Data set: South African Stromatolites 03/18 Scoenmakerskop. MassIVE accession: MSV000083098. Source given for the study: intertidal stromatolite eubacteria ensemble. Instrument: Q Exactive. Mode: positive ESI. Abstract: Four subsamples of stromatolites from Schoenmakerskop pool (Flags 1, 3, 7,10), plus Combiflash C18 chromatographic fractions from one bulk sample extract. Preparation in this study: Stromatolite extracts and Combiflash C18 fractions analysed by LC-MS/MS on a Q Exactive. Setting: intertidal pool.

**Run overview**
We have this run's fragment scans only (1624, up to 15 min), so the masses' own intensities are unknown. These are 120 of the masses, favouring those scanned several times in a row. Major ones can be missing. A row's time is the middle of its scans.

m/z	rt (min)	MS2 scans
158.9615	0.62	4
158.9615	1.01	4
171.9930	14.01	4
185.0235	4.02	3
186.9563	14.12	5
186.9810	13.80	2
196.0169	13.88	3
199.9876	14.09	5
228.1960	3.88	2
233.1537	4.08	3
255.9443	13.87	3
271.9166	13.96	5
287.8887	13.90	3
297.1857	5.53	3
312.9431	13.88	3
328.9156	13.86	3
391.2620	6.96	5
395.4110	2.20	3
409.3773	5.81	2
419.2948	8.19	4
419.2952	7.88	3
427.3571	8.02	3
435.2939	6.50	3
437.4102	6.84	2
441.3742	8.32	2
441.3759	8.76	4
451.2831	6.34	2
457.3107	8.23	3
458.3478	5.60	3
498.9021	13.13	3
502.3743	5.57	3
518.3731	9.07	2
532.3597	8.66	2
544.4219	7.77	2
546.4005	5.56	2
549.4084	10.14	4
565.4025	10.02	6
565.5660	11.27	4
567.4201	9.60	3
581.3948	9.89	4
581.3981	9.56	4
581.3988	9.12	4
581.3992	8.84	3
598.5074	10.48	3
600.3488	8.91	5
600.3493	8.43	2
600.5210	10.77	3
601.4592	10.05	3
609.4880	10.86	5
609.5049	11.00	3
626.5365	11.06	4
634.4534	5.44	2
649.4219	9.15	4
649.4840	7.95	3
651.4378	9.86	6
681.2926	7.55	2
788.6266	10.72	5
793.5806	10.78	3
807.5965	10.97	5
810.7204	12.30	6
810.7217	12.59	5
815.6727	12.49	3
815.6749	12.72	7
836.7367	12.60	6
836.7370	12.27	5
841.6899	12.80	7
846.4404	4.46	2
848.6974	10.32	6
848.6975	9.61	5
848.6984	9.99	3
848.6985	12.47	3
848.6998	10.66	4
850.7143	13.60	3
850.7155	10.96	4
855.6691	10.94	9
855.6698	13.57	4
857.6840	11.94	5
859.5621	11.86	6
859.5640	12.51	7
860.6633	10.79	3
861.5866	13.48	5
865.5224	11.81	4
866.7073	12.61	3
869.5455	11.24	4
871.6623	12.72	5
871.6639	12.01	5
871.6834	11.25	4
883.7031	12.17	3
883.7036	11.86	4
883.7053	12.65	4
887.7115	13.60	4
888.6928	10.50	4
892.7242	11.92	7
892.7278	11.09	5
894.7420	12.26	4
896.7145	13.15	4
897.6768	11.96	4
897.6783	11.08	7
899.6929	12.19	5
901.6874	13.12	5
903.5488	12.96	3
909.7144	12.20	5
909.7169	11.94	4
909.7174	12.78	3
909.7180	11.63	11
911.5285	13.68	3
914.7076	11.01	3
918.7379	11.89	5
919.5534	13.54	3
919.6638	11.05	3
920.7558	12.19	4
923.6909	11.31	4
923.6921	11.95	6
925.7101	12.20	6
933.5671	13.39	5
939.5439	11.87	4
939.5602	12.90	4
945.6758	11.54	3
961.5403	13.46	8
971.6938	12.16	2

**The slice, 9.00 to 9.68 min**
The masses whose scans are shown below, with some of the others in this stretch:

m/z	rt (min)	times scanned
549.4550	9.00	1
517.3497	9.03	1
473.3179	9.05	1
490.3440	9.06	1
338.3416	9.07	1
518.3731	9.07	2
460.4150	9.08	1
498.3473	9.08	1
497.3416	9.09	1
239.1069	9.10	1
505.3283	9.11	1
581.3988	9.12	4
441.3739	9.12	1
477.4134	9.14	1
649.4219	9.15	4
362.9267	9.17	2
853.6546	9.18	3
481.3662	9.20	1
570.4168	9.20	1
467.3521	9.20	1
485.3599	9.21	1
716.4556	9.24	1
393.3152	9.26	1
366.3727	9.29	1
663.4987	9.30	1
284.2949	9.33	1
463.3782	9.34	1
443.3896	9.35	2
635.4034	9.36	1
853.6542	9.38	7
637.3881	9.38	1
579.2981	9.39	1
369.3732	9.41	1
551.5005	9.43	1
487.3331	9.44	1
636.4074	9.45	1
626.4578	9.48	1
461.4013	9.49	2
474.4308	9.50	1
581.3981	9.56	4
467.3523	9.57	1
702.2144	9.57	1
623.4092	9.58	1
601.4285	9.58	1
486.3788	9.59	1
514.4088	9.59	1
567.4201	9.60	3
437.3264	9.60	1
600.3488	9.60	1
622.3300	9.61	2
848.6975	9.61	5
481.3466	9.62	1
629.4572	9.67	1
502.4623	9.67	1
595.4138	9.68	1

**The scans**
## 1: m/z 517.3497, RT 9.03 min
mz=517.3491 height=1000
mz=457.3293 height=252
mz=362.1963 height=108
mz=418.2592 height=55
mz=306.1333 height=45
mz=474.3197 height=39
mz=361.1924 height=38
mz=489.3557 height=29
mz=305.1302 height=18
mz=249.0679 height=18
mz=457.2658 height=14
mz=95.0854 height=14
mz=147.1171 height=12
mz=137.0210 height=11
Ion formula probably C29H50NaO6+.

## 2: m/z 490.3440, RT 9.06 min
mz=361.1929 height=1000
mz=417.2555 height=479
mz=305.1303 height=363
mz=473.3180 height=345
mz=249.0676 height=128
Ion formula probably C29H49NO3P+. Class: Benzene and substituted derivatives.
Fragment ions:
  249.0676: C13H14O3P+
  305.1303: C17H22O3P+
  361.1929: C21H30O3P+
  417.2555: C25H38O3P+ (loss of C4H11N)
  473.3180: C29H46O3P+ (loss of NH3)

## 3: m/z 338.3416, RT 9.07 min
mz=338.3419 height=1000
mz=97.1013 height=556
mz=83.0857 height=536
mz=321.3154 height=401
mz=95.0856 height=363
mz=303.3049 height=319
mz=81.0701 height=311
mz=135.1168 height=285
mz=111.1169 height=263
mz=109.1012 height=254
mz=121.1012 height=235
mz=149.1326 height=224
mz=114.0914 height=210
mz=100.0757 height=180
Ion C22H44NO+, likely [M+H]+ of C22H43NO; structure open. Class: Fatty Acyls.
Fragment ions:
  81.0701: C6H9+
  83.0857: C6H11+
  95.0856: C7H11+
  97.1013: C7H13+
  100.0757: C5H10NO+
  109.1012: C8H13+
  111.1169: C8H15+
  114.0914: C6H12NO+
  121.1012: C9H13+
  135.1168: C10H15+
  149.1326: C11H17+
  303.3049: C22H39+ (loss of H2O + NH3)
  321.3154: C22H41O+ (loss of NH3)
  338.3419: precursor

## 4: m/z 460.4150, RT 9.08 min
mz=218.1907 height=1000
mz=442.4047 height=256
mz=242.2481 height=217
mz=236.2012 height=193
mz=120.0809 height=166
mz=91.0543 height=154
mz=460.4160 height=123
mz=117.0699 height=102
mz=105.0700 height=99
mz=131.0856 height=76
Ion C30H54NO2+, likely [M+H]+ of C30H53NO2; structure open.
Fragment ions:
  91.0543: C7H7+
  105.0700: C8H9+
  117.0699: C9H9+
  120.0809: C8H10N+
  131.0856: C10H11+
  218.1907: C15H24N+
  236.2012: C15H26NO+
  242.2481: C15H32NO+
  442.4047: C30H52NO+ (loss of H2O)
  460.4160: precursor

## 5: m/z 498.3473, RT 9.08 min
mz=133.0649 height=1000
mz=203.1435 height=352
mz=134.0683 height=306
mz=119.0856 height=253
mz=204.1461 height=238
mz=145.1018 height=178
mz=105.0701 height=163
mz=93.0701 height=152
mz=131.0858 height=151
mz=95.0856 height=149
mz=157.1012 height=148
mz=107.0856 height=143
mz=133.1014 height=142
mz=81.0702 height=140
Small ions: 157.1012 C12H13+, 145.1018 C11H13+, 133.1014 C10H13+, 131.0858 C10H11+, 119.0856 C9H11+, 107.0856 C8H11+, 105.0701 C8H9+, 95.0856 C7H11+, 93.0701 C7H9+, 81.0702 C6H9+. No confident formula. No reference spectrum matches.

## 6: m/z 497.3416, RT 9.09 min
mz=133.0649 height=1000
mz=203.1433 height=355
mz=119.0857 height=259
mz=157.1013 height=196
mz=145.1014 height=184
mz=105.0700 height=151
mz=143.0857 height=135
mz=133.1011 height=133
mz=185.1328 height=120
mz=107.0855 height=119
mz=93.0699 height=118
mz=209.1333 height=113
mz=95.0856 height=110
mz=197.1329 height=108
Tentatively CC(C=O)=CC=CC(C)=CC=CC(C)=CC=CC=C(C)C=CC=C(C)C=CC1=C(C)C(=O)CCC1(C)C or a related isomer (C35H44O2, [M+H]+). Class: Prenol lipids.
Structure candidates, most likely first:
  0.26 CC(C=O)=CC=CC(C)=CC=CC(C)=CC=CC=C(C)C=CC=C(C)C=CC1=C(C)C(=O)CCC1(C)C as [M+H]+
  0.05 CC(C=CC=C(C)C=CC(=O)C(C)(C)O)=CC=CC=C(C)C=CC=C(C)C=CC1=C(C)C(=O)CCC1(C)C as [M+H-H2O]+
  0.05 CC(=O)C=CC=CC(C)=CC=CC(C)=CC=CC=C(C)C=CC=C(C)C=CC1=C(C)C(=O)CCC1(C)C as [M+H]+ (in silico)
  0.64 not listed
Fragment ions:
  93.0699: C7H9+
  95.0856: C7H11+
  105.0700: C8H9+
  107.0855: C8H11+
  119.0857: C9H11+
  133.0649: C9H9O+
  133.1011: C10H13+
  143.0857: C11H11+
  145.1014: C11H13+
  157.1013: C12H13+
  185.1328: C14H17+
  197.1329: C15H17+
  203.1433: C14H19O+
  209.1333: C16H17+

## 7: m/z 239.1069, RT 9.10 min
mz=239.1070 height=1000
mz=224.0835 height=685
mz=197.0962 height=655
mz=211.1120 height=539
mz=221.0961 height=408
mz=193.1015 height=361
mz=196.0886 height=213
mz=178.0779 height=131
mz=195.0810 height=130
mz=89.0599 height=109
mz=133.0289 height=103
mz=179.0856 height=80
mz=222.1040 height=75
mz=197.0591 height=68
Ion formula C16H15O2+; adduct and structure open.
Fragment ions:
  133.0289: C8H5O2+
  178.0779: C14H10+•
  179.0856: C14H11+ (loss of C2H4O2)
  193.1015: C15H13+ (loss of CH2O2)
  195.0810: C14H11O+ (loss of C2H4O)
  196.0886: C14H12O+•
  197.0591: C13H9O2+ (loss of C3H6)
  197.0962: C14H13O+ (loss of C2H2O)
  211.1120: C15H15O+ (loss of CO)
  221.0961: C16H13O+ (loss of H2O)
  222.1040: C16H14O+•
  224.0835: C15H12O2+•
  239.1070: precursor

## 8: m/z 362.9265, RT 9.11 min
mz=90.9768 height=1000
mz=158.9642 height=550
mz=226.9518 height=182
Reads as salt cluster ion.

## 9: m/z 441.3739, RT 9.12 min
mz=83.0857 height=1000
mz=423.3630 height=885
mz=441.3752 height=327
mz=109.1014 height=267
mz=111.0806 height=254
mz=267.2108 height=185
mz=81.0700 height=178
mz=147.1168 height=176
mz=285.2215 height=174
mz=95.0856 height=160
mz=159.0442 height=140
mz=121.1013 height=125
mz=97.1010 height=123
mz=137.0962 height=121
Ion C30H49O2+, likely [M+H]+ of C30H48O2; structure open. Class: Steroids and steroid derivatives.
Fragment ions:
  81.0700: C6H9+
  83.0857: C6H11+
  95.0856: C7H11+
  97.1010: C7H13+
  109.1014: C8H13+
  111.0806: C7H11O+
  121.1013: C9H13+
  137.0962: C9H13O+
  147.1168: C11H15+
  159.0442: C10H7O2+
  267.2108: C20H27+
  285.2215: C20H29O+
  423.3630: C30H47O+ (loss of H2O)
  441.3752: precursor

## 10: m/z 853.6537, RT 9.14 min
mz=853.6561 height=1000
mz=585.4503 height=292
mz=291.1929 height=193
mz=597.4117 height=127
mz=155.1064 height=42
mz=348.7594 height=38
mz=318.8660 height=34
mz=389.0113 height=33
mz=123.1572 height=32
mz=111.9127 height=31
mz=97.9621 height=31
Ion formula probably C51H90NaO8+.
Fragment ions:
  155.1064: C9H15O2+
  291.1929: C16H28NaO3+
  597.4117: C35H58NaO6+
  853.6561: precursor

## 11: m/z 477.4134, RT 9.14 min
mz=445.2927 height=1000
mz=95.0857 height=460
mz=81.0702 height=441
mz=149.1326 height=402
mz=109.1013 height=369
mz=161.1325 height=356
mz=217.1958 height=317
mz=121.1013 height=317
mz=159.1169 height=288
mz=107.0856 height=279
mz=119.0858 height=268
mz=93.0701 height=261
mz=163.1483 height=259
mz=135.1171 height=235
Small ions: 163.1483 C12H19+, 161.1325 C12H17+, 159.1169 C12H15+, 149.1326 C11H17+, 135.1171 C10H15+, 121.1013 C9H13+, 119.0858 C9H11+, 109.1013 C8H13+, 107.0856 C8H11+, 95.0857 C7H11+, 93.0701 C7H9+, 81.0702 C6H9+. No confident formula. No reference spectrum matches.

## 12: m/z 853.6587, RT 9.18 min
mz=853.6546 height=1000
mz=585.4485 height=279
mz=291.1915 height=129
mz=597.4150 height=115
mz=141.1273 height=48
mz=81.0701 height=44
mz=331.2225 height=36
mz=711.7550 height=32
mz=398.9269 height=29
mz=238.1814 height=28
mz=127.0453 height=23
Small ions: 141.1273 C9H17O+, 81.0701 C6H9+. No confident formula. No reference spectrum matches.

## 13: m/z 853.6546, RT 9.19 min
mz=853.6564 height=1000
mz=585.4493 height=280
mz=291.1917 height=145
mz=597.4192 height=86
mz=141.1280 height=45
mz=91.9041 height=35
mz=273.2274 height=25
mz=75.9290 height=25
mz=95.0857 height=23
Small ions: 141.1280 C9H17O+, 95.0857 C7H11+. No confident formula. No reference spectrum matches.

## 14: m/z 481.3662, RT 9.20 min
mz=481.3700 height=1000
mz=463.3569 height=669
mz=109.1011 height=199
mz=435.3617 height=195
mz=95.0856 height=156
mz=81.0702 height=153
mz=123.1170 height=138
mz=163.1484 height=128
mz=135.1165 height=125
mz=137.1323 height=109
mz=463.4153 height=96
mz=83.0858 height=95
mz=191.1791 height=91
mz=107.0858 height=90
Losses from the precursor: H2O to 463.3569, CH2O2 to 435.3617. Small ions: 163.1484 C12H19+, 137.1323 C10H17+, 135.1165 C10H15+, 123.1170 C9H15+, 109.1011 C8H13+, 107.0858 C8H11+, 95.0856 C7H11+, 83.0858 C6H11+, 81.0702 C6H9+. Tentative formulas, best first: C30H50NaO3+ 0.48. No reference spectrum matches.

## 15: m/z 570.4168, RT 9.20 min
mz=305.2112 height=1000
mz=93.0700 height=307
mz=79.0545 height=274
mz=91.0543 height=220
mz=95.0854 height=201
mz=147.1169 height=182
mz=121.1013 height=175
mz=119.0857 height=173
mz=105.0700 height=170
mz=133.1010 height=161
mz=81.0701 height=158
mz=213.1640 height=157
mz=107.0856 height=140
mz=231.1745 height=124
Ion formula probably C35H56NO5+.
Fragment ions:
  79.0545: C6H7+
  81.0701: C6H9+
  91.0543: C7H7+
  93.0700: C7H9+
  95.0854: C7H11+
  105.0700: C8H9+
  107.0856: C8H11+
  119.0857: C9H11+
  121.1013: C9H13+
  133.1010: C10H13+
  147.1169: C11H15+
  213.1640: C16H21+
  231.1745: C16H23O+
  305.2112: C19H29O3+

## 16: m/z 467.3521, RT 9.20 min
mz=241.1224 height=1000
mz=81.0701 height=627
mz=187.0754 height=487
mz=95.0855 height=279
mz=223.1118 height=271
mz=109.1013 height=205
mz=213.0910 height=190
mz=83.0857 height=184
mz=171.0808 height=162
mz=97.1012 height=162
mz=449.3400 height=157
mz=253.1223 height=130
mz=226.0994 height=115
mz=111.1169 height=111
Ion formula C31H47O3+; adduct and structure open. Class: Prenol lipids.
Fragment ions:
  81.0701: C6H9+
  83.0857: C6H11+
  95.0855: C7H11+
  97.1012: C7H13+
  109.1013: C8H13+
  111.1169: C8H15+
  171.0808: C12H11O+
  187.0754: C12H11O2+
  213.0910: C14H13O2+
  223.1118: C16H15O+
  226.0994: C15H14O2+•
  241.1224: C16H17O2+
  253.1223: C17H17O2+

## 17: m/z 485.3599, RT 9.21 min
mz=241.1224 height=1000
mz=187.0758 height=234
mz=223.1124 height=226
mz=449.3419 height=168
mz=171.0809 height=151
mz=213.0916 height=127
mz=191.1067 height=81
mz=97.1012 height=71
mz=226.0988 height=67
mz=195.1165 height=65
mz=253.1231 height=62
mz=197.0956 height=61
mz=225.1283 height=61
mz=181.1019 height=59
Ion formula probably C29H50NaO4+. Another ion of the same compound would help confirm this.

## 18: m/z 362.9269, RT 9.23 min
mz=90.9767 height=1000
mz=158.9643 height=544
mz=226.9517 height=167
Reads as salt cluster ion.

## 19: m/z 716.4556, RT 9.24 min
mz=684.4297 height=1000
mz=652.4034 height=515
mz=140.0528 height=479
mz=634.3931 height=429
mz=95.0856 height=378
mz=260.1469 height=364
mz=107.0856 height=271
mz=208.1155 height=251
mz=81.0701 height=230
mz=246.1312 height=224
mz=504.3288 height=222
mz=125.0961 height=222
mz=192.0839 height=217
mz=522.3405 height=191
Losses from the precursor: CH4O to 684.4297. Small ions: 125.0961 C8H13O+, 107.0856 C8H11+, 95.0856 C7H11+, 81.0701 C6H9+. No confident formula. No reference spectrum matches.

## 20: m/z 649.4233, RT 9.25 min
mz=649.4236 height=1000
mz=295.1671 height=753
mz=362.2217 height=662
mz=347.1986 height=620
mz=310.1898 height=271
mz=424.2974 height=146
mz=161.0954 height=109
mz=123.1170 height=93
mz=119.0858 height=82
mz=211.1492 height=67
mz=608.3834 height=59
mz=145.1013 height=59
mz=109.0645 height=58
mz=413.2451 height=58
Small ions: 145.1013 C11H13+, 123.1170 C9H15+, 119.0858 C9H11+, 109.0645 C7H9O+. No confident formula. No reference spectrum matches.

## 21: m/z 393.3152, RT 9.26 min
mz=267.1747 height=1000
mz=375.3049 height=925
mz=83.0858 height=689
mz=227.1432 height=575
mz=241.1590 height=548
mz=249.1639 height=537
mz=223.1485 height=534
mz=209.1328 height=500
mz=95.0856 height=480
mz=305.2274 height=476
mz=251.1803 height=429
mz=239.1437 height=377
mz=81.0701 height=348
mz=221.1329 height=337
Ion formula C28H41O+; adduct and structure open.
Fragment ions:
  81.0701: C6H9+
  83.0858: C6H11+
  95.0856: C7H11+
  209.1328: C16H17+
  221.1329: C17H17+
  223.1485: C17H19+
  227.1432: C16H19O+
  239.1437: C17H19O+
  241.1590: C17H21O+
  249.1639: C19H21+
  251.1803: C19H23+
  267.1747: C19H23O+
  305.2274: C23H29+ (loss of C5H12O)
  375.3049: C28H39+ (loss of H2O)

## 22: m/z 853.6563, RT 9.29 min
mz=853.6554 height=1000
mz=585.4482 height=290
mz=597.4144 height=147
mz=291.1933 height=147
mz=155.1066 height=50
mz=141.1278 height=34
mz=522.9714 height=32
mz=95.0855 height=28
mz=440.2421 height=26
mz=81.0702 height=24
Ion formula probably C51H90NaO8+.
Fragment ions:
  81.0702: C6H9+
  95.0855: C7H11+
  141.1278: C9H17O+
  155.1066: C9H15O2+
  291.1933: C16H28NaO3+
  585.4482: C35H62NaO5+
  597.4144: C35H58NaO6+
  853.6554: precursor

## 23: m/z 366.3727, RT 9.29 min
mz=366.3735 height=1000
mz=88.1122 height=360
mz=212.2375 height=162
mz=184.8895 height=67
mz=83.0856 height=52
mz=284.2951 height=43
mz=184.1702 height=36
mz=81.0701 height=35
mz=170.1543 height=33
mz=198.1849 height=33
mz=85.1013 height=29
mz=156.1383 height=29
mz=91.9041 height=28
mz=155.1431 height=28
Ion C24H48NO+, likely [M+H]+ of C24H47NO; structure open. Class: Fatty Acyls.
Structure candidates for C24H47NO [M+H]+, most likely first:
  0.46 N-pentylnonadec-9-enamide, CCCCCCCCCC=CCCCCCCCC(=O)NCCCCC
  0.11 amylamine-C19:1, CCCCCCCCC=CCCCCCCCCC(=O)NCCCCC
  0.03 N-[(Z)-octadec-9-enyl]hexanamide, CCCCCCCCC=CCCCCCCCCNC(=O)CCCCC
  0.40 not listed
Fragment ions:
  81.0701: C6H9+
  83.0856: C6H11+
  85.1013: C6H13+
  88.1122: C5H14N+
  155.1431: C10H19O+
  156.1383: C9H18NO+
  170.1543: C10H20NO+
  184.1702: C11H22NO+
  198.1849: C12H24NO+
  212.2375: C14H30N+
  284.2951: C18H38NO+ (loss of C6H10)
  366.3735: precursor

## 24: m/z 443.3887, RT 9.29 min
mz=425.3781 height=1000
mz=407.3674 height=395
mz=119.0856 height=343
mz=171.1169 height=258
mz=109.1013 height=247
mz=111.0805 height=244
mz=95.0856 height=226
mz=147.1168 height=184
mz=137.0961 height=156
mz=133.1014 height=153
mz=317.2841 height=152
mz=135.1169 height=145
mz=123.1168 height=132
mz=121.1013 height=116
Ion C30H51O2+, likely [M+H]+ of C30H50O2; structure open. Class: Steroids and steroid derivatives.
Fragment ions:
  95.0856: C7H11+
  109.1013: C8H13+
  111.0805: C7H11O+
  119.0856: C9H11+
  121.1013: C9H13+
  123.1168: C9H15+
  133.1014: C10H13+
  135.1169: C10H15+
  137.0961: C9H13O+
  147.1168: C11H15+
  171.1169: C13H15+
  317.2841: C22H37O+
  407.3674: C30H47+ (loss of 2 H2O)
  425.3781: C30H49O+ (loss of H2O)

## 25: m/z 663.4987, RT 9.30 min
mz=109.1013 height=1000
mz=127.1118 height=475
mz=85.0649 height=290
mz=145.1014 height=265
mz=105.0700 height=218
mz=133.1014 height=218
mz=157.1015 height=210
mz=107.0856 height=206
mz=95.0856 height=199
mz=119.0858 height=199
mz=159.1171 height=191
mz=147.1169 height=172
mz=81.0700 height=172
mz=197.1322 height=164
Tentative formulas, best first: C43H67O5+ 0.70; C36H72O8P+ 0.10; C35H71N2O7S+ 0.09. Assuming C43H67O5+: assigned ions: 197.1322 C15H17+, 159.1171 C12H15+, 157.1015 C12H13+, 147.1169 C11H15+, 145.1014 C11H13+, 133.1014 C10H13+, 127.1118 C8H15O+, 119.0858 C9H11+, 109.1013 C8H13+, 107.0856 C8H11+, 105.0700 C8H9+, 95.0856 C7H11+, 85.0649 C5H9O+, 81.0700 C6H9+. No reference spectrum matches.

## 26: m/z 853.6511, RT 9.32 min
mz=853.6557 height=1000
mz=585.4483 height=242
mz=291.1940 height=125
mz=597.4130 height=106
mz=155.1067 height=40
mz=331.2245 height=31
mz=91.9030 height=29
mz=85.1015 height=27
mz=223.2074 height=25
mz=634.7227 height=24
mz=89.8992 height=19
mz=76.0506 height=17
Ion formula probably C51H90NaO8+.
Fragment ions:
  85.1015: C6H13+
  155.1067: C9H15O2+
  291.1940: C16H28NaO3+
  331.2245: C19H32NaO3+
  585.4483: C35H62NaO5+
  597.4130: C35H58NaO6+
  853.6557: precursor

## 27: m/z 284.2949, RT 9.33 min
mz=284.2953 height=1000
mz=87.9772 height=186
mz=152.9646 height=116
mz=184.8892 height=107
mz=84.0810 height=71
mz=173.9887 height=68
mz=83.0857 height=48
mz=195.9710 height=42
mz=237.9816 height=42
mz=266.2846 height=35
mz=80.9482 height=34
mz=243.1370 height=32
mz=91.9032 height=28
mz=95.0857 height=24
Ion C18H38NO+, likely [M+H]+ of C18H37NO; structure open.

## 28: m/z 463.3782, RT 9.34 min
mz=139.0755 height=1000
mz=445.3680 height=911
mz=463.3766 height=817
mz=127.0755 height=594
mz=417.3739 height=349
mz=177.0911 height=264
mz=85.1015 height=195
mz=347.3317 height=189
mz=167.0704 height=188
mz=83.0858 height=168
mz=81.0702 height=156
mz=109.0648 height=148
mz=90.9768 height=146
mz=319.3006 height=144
Ion formula C29H51O4+; adduct and structure open.
Fragment ions:
  81.0702: C6H9+
  83.0858: C6H11+
  85.1015: C6H13+
  109.0648: C7H9O+
  127.0755: C7H11O2+
  139.0755: C8H11O2+
  167.0704: C9H11O3+
  177.0911: C11H13O2+
  319.3006: C22H39O+
  347.3317: C24H43O+
  417.3739: C28H49O2+ (loss of CH2O2)
  445.3680: C29H49O3+ (loss of H2O)
  463.3766: precursor

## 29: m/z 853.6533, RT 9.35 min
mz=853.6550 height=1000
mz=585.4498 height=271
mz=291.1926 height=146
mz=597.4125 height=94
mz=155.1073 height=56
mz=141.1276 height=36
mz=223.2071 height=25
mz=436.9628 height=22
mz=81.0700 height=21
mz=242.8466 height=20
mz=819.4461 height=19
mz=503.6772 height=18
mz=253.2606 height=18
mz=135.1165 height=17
Ion formula probably C51H90NaO8+.
Fragment ions:
  81.0700: C6H9+
  135.1165: C10H15+
  141.1276: C9H17O+
  155.1073: C9H15O2+
  291.1926: C16H28NaO3+
  597.4125: C35H58NaO6+
  853.6550: precursor

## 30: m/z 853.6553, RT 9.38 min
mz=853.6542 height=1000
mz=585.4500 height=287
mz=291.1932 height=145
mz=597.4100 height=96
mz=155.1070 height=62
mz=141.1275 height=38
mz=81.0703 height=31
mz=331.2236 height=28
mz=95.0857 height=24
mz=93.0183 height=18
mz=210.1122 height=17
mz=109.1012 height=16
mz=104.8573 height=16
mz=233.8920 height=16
Ion formula probably C51H90NaO8+.
Fragment ions:
  81.0703: C6H9+
  93.0183: C2H5O4+
  95.0857: C7H11+
  109.1012: C8H13+
  141.1275: C9H17O+
  155.1070: C9H15O2+
  291.1932: C16H28NaO3+
  331.2236: C19H32NaO3+
  853.6542: precursor

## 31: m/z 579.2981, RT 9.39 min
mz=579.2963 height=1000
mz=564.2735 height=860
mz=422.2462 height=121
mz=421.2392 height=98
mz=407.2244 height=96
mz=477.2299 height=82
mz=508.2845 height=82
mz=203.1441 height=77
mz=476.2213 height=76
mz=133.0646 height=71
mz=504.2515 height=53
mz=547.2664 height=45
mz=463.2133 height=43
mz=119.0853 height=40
Ion C35H39N4O4+, likely [M+H]+ of C35H38N4O4; structure open. Class: Tetrapyrroles and derivatives.
Structure candidates for C35H38N4O4 [M+H]+, most likely first:
  0.12 CCC1=C(C)C2=NC1=CC1=C(C)C3=C(O)CC(=C4NC(=C(C)C5=NC(=C2)C(C(C)=O)=C5C)C(C)C4CCC(=O)OC)C3=N1
  0.06 CCC(O)=C1C2=NC(=C1C)C=C1NC(=C3CC(=O)C4=C(C)C(=CC5=NC(=C2)C(C)=C5CC)N=C34)C(CCC(=O)OC)C1C
  0.82 not listed
Fragment ions:
  119.0853: C9H11+
  133.0646: C9H9O+
  203.1441: C14H19O+
  407.2244: C27H27N4+
  463.2133: C29H27N4O2+
  477.2299: C30H29N4O2+
  508.2845: C34H38NO3+ (loss of CHN3O)
  564.2735: C34H36N4O4+•
  579.2963: precursor

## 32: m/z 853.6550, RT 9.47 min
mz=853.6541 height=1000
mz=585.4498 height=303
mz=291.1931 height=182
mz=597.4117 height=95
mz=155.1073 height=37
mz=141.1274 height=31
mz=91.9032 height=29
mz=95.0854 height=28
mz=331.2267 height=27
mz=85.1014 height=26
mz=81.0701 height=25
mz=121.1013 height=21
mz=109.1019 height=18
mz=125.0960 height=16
Ion formula probably C51H90NaO8+.
Fragment ions:
  81.0701: C6H9+
  85.1014: C6H13+
  95.0854: C7H11+
  109.1019: C8H13+
  121.1013: C9H13+
  125.0960: C8H13O+
  141.1274: C9H17O+
  155.1073: C9H15O2+
  291.1931: C16H28NaO3+
  331.2267: C21H31O3+
  597.4117: C35H58NaO6+
  853.6541: precursor

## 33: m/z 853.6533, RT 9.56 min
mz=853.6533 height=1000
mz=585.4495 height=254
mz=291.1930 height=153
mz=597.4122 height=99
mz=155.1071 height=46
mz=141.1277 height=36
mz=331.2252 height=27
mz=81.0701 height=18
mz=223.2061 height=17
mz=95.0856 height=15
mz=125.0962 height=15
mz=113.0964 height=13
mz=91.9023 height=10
Ion formula probably C51H90NaO8+.
Fragment ions:
  81.0701: C6H9+
  95.0856: C7H11+
  113.0964: C7H13O+
  125.0962: C8H13O+
  141.1277: C9H17O+
  155.1071: C9H15O2+
  223.2061: C15H27O+
  291.1930: C16H28NaO3+
  331.2252: C19H32NaO3+
  585.4495: C35H62NaO5+
  597.4122: C35H58NaO6+
  853.6533: precursor

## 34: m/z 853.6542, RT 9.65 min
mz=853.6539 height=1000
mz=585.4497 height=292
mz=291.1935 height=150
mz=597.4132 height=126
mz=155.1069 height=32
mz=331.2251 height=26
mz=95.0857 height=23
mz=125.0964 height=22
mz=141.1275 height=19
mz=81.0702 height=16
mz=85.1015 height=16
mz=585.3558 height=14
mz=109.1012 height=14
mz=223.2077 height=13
Ion formula probably C51H90NaO8+.
Fragment ions:
  81.0702: C6H9+
  85.1015: C6H13+
  95.0857: C7H11+
  109.1012: C8H13+
  125.0964: C8H13O+
  141.1275: C9H17O+
  155.1069: C9H15O2+
  291.1935: C16H28NaO3+
  331.2251: C19H32NaO3+
  585.4497: C35H62NaO5+
  597.4132: C35H58NaO6+
  853.6539: precursor

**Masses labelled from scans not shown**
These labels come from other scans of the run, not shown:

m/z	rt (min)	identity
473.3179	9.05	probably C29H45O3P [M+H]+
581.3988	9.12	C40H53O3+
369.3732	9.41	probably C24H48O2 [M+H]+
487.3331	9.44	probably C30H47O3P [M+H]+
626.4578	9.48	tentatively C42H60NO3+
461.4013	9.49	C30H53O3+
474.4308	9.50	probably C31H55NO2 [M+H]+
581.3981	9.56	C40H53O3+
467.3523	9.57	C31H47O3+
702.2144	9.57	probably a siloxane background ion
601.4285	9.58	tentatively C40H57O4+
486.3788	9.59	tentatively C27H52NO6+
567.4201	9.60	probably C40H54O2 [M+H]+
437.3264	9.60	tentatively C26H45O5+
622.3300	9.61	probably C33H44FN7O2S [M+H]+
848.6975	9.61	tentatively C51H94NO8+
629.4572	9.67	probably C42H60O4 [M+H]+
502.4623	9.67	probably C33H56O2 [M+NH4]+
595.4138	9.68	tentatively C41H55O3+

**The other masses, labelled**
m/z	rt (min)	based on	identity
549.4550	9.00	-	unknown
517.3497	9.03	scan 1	tentatively C29H50NaO6+
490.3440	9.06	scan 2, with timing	probably [M+NH4]+ of the molecule that gives 473.3179 (C29H45O3P)
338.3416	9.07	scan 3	probably C22H43NO [M+H]+
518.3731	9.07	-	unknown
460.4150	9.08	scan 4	probably C30H53NO2 [M+H]+
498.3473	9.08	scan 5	unknown
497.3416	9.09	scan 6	tentatively CC(C=O)=CC=CC(C)=CC=CC(C)=CC=CC=C(C)C=CC=C(C)C=CC1=C(C)C(=O)CCC1(C)C or an isomer, C35H44O2 [M+H]+
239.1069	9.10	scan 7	C16H15O2+
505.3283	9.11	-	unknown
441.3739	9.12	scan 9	probably C30H48O2 [M+H]+
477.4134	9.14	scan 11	unknown
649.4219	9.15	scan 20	unknown
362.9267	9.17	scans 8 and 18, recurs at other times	probably a salt cluster ion (perhaps background, or a peak's tail)
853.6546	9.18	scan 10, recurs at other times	tentatively C51H90NaO8+ (perhaps background, or a peak's tail)
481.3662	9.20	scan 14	unknown
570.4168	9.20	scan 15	tentatively C35H56NO5+
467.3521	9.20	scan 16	C31H47O3+
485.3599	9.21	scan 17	tentatively C29H50NaO4+
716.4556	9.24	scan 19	unknown
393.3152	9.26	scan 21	C28H41O+
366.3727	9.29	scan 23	probably C24H47NO [M+H]+
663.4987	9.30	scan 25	unknown
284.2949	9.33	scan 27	probably C18H37NO [M+H]+
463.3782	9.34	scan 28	C29H51O4+
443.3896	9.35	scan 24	probably C30H50O2 [M+H]+
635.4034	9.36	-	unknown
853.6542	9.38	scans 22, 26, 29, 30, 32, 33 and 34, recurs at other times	tentatively C51H90NaO8+ (perhaps background, or a peak's tail)
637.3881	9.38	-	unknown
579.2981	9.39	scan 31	probably C35H38N4O4 [M+H]+
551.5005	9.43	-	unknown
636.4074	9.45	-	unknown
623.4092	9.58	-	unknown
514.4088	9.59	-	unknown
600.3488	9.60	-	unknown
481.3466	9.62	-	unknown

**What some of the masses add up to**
- At 9.05 min, 2 masses probably come from one molecule, C29H45O3P: 473.3179 [M+H]+ and 490.3440 [M+NH4]+.